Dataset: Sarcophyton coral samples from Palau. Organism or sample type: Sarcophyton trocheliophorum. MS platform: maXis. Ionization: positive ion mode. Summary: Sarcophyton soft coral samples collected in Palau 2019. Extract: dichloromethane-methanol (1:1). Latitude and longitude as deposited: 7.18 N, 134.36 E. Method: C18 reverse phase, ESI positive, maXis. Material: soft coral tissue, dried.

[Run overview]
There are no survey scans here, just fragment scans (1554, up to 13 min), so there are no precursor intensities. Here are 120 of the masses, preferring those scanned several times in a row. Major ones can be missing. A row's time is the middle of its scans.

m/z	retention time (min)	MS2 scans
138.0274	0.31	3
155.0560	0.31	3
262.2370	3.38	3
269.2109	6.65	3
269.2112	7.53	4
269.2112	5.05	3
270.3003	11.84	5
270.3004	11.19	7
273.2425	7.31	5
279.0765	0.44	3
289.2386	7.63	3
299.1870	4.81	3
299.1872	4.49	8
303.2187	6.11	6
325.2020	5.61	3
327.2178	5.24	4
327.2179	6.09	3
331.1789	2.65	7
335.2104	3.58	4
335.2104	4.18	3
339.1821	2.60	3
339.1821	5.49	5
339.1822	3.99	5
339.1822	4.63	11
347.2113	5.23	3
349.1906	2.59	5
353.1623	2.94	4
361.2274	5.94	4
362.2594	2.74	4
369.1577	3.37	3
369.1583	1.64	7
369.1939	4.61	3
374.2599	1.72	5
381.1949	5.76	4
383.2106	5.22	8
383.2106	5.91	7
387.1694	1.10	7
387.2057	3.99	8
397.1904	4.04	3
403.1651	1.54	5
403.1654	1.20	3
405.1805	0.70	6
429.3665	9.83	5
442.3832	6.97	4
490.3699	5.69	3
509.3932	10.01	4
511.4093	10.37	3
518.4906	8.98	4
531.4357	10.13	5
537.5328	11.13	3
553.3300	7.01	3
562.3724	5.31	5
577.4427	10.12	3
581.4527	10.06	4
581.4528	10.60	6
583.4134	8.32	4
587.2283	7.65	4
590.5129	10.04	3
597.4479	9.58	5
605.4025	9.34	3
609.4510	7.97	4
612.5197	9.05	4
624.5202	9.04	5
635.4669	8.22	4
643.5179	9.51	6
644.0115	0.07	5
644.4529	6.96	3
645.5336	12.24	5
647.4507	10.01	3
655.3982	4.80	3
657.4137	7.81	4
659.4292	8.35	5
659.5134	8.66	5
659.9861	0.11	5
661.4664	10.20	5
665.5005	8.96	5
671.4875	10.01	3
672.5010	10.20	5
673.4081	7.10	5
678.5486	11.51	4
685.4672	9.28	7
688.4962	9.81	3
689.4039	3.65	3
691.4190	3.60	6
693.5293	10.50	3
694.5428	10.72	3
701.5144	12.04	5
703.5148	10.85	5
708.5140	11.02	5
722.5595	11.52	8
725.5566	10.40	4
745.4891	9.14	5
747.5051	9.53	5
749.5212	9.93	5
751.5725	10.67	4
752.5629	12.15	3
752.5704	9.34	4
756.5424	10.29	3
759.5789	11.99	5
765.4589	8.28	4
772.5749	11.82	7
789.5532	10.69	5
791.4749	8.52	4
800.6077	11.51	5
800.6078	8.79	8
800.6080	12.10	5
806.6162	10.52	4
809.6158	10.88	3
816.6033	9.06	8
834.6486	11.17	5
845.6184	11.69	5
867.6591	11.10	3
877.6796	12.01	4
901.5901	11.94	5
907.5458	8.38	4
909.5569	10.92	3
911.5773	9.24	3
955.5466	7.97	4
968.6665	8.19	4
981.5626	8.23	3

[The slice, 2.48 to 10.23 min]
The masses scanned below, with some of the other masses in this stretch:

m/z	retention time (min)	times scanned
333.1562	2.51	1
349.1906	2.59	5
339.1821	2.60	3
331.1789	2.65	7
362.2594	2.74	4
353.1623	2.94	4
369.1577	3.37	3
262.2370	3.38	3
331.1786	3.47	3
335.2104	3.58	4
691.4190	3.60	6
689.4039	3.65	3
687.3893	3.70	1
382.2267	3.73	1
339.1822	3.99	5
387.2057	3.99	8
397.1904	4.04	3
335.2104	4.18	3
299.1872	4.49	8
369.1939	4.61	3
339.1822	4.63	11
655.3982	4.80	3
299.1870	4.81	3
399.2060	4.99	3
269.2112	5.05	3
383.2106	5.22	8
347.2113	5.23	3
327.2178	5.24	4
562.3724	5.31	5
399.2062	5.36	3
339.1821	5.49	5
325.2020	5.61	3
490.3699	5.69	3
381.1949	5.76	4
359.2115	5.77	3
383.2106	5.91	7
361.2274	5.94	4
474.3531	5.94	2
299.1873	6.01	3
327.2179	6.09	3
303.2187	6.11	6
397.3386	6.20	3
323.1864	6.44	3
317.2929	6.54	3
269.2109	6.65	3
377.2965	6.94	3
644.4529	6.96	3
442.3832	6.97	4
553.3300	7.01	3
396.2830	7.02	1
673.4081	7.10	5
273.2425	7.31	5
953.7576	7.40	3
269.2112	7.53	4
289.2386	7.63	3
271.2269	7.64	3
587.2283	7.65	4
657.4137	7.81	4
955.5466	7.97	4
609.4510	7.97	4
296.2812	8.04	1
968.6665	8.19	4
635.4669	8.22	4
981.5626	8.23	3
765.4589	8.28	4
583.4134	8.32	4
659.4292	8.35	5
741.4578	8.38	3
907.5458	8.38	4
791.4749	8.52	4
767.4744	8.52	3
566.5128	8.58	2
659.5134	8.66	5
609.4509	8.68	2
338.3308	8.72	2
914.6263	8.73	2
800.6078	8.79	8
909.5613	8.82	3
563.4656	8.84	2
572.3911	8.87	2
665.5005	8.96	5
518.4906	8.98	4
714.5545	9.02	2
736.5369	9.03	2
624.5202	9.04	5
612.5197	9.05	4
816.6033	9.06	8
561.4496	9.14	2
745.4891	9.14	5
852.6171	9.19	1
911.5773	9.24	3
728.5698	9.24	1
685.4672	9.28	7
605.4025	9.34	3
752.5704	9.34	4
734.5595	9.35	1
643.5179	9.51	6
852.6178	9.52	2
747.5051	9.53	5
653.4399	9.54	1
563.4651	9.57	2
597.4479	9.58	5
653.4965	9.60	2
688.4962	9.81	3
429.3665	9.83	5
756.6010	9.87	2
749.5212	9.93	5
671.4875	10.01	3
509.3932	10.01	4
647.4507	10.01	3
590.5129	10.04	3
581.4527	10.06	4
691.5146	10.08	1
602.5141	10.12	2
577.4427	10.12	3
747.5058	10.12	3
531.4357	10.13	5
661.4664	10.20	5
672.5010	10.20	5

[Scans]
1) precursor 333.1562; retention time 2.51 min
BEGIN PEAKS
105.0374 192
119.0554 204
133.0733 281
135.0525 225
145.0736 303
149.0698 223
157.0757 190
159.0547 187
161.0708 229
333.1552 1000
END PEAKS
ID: Small ions: 157.0757 C10H9N2+.

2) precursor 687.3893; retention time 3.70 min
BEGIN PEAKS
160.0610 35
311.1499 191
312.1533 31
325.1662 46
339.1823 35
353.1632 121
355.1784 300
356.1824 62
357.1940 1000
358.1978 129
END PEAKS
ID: Formula candidates: C34H59N2O10S+, score 0.17.

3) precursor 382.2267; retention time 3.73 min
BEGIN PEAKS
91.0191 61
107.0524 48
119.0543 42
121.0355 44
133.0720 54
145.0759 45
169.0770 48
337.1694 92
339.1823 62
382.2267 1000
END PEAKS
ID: Small ions: 145.0759 C9H9N2+.

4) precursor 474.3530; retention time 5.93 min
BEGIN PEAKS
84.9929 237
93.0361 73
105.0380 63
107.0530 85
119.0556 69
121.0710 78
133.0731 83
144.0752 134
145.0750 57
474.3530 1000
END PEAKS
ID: Unassigned.

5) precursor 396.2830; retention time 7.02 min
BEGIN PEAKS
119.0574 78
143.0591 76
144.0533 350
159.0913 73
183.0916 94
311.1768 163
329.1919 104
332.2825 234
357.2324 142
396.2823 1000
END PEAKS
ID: Not annotated.

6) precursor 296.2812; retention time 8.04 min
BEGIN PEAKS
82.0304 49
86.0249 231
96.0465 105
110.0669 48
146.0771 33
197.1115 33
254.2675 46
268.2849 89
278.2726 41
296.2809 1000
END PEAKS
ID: Mass differences fit CO to 268.2849.

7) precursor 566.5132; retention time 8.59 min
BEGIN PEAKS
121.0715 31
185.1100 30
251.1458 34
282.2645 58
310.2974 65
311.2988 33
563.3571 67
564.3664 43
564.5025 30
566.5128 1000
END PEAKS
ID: No confident match or formula.

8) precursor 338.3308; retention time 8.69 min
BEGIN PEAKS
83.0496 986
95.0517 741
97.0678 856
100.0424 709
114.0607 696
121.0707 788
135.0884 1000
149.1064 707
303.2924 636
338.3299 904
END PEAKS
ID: Mass differences fit H2O + NH3 to 303.2924. Small ions: 83.0496 C5H7O+.

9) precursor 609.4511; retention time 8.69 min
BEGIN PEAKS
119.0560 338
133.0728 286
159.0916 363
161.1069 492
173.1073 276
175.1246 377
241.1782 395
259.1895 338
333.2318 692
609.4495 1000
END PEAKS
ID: Small ions: 173.1073 C11H13N2+, 161.1069 C10H13N2+.

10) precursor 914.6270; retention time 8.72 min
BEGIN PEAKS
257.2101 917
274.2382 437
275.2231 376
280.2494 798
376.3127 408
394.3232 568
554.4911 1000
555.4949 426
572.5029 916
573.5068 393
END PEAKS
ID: Unassigned.

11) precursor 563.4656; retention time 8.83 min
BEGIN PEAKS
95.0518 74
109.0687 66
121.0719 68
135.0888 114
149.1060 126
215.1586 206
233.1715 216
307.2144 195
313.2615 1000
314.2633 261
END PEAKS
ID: Formula candidates: C30H63N2O7+, score 0.28.

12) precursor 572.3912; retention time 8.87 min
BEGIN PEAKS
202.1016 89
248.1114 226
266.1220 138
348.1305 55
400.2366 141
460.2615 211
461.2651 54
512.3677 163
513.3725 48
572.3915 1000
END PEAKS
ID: Mass differences fit C2H4O2 to 512.3677.

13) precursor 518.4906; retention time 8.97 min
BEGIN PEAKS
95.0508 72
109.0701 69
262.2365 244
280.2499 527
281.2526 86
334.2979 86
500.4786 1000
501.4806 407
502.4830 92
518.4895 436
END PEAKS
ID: Mass differences fit H2O to 500.4786.

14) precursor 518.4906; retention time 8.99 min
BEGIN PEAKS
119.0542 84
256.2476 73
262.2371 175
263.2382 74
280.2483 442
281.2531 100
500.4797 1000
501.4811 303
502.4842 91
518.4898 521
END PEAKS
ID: Mass differences fit H2O to 500.4797.

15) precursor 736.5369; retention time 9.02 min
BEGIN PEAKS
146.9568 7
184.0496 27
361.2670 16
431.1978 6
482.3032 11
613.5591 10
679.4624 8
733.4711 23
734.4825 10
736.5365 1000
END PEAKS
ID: Tentative composition C40H75NNaO9+. This ion alone may not settle the call.

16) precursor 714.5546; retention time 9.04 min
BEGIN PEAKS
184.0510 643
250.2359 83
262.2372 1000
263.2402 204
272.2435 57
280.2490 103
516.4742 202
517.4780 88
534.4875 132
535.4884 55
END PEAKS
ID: Probably HexCer 34:2;O3, C40H75NO9, as [M+H]+.
Peaks: m/z 184.0510 C12H8O2+• | m/z 262.2372 C14H32NO3+ | m/z 534.4875 C34H64NO3+

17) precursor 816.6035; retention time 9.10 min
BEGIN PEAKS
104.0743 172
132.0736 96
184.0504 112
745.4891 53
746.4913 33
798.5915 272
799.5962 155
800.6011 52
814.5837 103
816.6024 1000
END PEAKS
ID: Mass differences fit H2O to 798.5915.

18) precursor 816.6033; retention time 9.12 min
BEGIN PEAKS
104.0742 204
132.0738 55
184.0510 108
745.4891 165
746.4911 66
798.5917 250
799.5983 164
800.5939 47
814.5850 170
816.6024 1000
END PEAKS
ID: Mass differences fit H2O to 798.5917.

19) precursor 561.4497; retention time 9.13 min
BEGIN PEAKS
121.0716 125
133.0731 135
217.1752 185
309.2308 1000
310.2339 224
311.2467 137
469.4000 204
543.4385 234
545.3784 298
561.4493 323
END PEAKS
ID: Mass differences fit H2O to 543.4385.

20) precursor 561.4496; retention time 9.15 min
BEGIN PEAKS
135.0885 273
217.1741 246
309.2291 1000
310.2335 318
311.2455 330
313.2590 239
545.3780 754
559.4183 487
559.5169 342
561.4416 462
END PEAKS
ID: Unassigned.

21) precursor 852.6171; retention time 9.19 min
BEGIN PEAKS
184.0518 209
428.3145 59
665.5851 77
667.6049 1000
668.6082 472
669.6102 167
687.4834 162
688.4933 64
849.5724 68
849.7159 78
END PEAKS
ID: Tentative composition C48H87NO9P+.
Peaks: m/z 667.6049 C45H79O3+ | m/z 688.4933 C37H71NO8P+

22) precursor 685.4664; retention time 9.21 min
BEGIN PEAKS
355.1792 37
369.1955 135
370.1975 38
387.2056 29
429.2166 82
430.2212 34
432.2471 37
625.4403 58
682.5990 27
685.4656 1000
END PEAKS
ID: Tentative composition C39H66NaO8+. A better scan would help confirm this.

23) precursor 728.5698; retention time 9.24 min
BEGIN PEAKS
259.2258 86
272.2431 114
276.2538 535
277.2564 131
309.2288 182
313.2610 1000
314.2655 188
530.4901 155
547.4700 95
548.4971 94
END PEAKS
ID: Probably HexCer 35:2;O3, C41H77NO9, as [M+H]+.
Peaks: m/z 259.2258 C15H31O3+ | m/z 276.2538 C15H34NO3+ | m/z 309.2288 C18H31NO3+• | m/z 547.4700 C35H63O4+

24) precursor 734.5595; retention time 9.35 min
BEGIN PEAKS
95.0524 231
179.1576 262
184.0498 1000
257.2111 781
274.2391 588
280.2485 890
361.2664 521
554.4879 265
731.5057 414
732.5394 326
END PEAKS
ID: No annotation.

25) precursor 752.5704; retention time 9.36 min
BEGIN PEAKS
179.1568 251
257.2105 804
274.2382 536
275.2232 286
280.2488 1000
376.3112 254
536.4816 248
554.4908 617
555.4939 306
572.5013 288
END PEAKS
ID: Unassigned.

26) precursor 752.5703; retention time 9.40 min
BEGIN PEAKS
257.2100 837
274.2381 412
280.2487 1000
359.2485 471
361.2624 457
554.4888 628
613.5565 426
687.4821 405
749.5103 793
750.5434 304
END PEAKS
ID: No annotation.

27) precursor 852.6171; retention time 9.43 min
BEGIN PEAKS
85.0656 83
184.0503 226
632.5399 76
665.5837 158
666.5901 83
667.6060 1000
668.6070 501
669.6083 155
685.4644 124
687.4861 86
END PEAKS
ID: Tentative composition C48H87NO9P+.

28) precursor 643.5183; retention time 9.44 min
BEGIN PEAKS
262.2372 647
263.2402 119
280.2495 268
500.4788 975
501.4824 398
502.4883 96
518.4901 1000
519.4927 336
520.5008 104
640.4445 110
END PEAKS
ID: Tentative composition C36H72N2O5P+. This ion alone may not settle the call.

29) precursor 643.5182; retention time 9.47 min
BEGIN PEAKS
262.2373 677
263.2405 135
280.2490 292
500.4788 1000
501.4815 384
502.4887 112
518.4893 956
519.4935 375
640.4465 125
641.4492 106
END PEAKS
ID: Tentative composition C36H72N2O5P+. This ion alone may not settle the call.

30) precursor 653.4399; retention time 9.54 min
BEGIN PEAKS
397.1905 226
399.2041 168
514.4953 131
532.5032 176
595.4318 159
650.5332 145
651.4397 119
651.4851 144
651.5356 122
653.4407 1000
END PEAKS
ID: No annotation.

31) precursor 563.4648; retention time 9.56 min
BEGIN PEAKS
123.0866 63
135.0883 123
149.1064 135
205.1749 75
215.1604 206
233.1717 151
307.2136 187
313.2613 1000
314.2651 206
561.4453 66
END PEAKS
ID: No annotation.

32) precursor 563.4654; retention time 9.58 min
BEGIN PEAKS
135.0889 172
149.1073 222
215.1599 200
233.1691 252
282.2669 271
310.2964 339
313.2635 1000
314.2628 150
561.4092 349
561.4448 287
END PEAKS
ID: Small ions: 149.1073 C9H13N2+.

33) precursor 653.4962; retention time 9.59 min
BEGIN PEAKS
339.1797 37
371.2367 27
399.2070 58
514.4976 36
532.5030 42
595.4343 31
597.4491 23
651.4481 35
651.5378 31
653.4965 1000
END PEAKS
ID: Unknown.

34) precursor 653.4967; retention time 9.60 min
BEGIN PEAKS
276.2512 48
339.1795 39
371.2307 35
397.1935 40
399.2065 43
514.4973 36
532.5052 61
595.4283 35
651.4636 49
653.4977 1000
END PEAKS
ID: Not annotated.

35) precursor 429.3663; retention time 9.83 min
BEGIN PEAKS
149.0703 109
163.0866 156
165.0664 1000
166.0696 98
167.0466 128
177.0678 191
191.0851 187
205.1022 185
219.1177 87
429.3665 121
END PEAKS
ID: No annotation.

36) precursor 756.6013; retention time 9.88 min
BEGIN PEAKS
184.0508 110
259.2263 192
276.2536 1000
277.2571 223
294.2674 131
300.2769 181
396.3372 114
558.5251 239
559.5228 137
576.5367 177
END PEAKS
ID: Tentative composition C43H82NO9+. A better scan would help confirm this.
Peaks: m/z 259.2263 C15H31O3+ | m/z 276.2536 C15H34NO3+ | m/z 396.3372 C28H44O+• | m/z 558.5251 C37H68NO2+ | m/z 559.5228 C41H67+ | m/z 576.5367 C37H70NO3+

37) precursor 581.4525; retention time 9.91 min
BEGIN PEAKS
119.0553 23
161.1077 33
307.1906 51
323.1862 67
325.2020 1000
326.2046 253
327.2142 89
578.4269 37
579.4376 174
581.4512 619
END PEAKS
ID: Formula candidates: C33H61N2O6+, score 0.12.

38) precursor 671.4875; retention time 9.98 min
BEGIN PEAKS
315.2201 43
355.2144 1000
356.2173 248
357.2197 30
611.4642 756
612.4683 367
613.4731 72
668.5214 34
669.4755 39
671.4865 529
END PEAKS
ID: Tentative composition C39H68NaO7+.

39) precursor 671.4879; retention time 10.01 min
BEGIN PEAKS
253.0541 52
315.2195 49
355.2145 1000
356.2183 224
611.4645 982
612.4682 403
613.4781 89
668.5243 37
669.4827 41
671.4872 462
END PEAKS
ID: Tentative composition C39H68NaO7+.

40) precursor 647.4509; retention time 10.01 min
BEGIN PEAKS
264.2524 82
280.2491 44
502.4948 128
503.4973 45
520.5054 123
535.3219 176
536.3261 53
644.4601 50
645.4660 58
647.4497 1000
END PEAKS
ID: Tentative composition C36H64NaO8+. A better scan would help confirm this.

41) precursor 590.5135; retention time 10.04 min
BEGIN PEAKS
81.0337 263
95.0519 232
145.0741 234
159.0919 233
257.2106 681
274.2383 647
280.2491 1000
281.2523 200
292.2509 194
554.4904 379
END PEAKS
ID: Mass differences fit 2 H2O to 554.4904. Small ions: 81.0337 C5H5O+.

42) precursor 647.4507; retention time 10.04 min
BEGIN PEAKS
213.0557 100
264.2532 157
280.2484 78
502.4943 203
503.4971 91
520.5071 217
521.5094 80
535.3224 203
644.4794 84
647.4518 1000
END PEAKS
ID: Tentative composition C36H64NaO8+. A better scan would help confirm this.

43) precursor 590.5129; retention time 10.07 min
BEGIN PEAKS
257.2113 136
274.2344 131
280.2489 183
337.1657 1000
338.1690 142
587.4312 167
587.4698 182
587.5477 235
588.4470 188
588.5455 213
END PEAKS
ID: No confident match or formula.

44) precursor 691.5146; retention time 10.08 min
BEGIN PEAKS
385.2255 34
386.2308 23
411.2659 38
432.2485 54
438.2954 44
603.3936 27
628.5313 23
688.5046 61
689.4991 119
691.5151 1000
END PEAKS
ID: Not annotated.

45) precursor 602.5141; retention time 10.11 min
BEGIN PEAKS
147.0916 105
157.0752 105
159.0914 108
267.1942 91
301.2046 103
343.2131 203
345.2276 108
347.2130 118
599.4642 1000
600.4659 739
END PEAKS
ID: No confident match or formula.

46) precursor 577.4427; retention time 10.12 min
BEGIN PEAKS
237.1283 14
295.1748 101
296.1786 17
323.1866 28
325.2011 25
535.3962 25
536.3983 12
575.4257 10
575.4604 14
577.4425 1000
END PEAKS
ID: Mass differences fit C3H6 to 535.3962.

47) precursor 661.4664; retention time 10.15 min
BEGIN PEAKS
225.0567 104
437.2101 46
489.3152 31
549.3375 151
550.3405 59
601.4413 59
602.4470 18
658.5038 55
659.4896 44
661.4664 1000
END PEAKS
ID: Tentative composition C37H66NaO8+.

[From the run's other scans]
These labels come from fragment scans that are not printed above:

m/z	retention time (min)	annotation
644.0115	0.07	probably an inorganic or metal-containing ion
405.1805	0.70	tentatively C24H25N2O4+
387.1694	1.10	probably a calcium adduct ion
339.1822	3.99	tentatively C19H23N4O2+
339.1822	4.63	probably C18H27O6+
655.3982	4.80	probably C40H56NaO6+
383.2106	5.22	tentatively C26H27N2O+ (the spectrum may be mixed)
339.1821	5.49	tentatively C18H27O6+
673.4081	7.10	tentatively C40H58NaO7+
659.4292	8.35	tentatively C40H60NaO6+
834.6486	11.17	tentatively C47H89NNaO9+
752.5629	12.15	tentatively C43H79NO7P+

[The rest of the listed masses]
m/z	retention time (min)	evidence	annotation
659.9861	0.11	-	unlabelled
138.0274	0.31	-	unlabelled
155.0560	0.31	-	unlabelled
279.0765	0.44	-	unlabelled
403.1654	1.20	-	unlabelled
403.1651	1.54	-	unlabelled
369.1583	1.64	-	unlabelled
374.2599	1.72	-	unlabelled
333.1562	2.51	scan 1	unlabelled
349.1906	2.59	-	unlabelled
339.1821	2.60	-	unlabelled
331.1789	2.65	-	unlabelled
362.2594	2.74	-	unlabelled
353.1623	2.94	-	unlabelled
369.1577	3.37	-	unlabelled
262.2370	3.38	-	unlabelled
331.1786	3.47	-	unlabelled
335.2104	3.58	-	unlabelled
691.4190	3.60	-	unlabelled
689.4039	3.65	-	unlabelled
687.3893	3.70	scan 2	unlabelled
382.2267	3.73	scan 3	unlabelled
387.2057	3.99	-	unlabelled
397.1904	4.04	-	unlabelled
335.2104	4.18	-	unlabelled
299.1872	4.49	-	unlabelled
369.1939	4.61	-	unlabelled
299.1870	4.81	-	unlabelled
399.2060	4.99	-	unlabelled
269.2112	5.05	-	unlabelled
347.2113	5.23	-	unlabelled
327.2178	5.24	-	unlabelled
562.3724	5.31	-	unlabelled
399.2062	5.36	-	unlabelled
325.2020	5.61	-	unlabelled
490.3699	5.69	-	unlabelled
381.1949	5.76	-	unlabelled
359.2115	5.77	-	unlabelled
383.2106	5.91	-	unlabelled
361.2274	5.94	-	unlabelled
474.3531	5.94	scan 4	unlabelled
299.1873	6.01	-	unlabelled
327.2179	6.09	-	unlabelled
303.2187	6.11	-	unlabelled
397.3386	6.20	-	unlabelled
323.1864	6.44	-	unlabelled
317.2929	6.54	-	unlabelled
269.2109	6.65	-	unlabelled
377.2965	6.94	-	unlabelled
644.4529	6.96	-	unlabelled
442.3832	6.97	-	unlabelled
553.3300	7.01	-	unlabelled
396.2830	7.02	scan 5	unlabelled
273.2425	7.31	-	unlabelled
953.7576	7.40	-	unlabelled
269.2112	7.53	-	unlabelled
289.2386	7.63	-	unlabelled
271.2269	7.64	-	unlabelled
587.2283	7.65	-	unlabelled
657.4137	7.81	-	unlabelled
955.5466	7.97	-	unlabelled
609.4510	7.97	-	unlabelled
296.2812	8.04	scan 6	unlabelled
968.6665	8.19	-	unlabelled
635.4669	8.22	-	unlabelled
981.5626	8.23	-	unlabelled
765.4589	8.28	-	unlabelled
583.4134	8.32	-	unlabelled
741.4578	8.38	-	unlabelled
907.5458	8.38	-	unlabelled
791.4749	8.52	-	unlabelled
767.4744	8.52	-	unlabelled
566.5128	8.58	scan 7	unlabelled
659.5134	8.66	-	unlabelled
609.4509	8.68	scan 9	unlabelled
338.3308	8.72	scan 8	unlabelled
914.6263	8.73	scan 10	unlabelled
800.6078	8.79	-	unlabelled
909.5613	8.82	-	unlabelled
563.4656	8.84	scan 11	unlabelled
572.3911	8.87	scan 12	unlabelled
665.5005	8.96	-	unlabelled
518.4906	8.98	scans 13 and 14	unlabelled
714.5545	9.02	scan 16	likely HexCer 34:2;O3, C40H75NO9 [M+H]+
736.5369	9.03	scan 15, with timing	probably [M+Na]+ of the molecule that gives 714.5545 (likely HexCer 34:2;O3)
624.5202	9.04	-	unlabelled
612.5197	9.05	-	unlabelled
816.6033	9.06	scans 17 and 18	unlabelled
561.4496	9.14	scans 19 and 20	unlabelled
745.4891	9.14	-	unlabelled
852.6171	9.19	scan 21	tentatively C48H87NO9P+
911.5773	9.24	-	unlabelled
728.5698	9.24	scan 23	likely HexCer 35:2;O3, C41H77NO9 [M+H]+
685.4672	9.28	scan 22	tentatively C39H66NaO8+
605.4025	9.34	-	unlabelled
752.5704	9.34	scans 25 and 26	unlabelled
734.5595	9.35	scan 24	unlabelled
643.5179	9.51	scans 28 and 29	tentatively C36H72N2O5P+
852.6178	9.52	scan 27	tentatively C48H87NO9P+
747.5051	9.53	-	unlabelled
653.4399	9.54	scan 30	unlabelled
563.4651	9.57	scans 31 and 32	unlabelled
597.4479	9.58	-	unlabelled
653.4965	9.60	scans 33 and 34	unlabelled
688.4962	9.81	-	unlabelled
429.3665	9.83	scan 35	unlabelled
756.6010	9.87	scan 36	tentatively C43H82NO9+
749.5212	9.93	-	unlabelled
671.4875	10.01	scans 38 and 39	tentatively C39H68NaO7+
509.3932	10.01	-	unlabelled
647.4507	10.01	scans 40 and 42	tentatively C36H64NaO8+
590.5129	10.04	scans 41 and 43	unlabelled
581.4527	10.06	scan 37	unlabelled
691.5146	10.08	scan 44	unlabelled
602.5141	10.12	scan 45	unlabelled
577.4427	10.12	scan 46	unlabelled
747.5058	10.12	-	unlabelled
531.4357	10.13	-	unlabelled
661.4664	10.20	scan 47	tentatively C37H66NaO8+
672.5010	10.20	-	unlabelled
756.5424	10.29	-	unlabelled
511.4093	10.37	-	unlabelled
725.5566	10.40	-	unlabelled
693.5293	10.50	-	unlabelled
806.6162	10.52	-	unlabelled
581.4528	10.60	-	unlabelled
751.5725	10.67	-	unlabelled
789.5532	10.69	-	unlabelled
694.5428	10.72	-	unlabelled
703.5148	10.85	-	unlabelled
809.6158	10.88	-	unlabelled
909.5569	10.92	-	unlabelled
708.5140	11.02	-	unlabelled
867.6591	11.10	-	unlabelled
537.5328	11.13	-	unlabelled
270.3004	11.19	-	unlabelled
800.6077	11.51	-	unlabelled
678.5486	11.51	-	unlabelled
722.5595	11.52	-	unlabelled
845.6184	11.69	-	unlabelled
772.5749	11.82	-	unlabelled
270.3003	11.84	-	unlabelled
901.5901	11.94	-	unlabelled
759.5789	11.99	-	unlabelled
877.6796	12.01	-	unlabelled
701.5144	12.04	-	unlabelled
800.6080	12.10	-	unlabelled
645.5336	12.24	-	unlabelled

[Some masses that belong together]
- At 9.02 min, 2 masses probably come from one molecule, likely HexCer 34:2;O3 (C40H75NO9): 714.5545 [M+H]+ and 736.5369 [M+Na]+.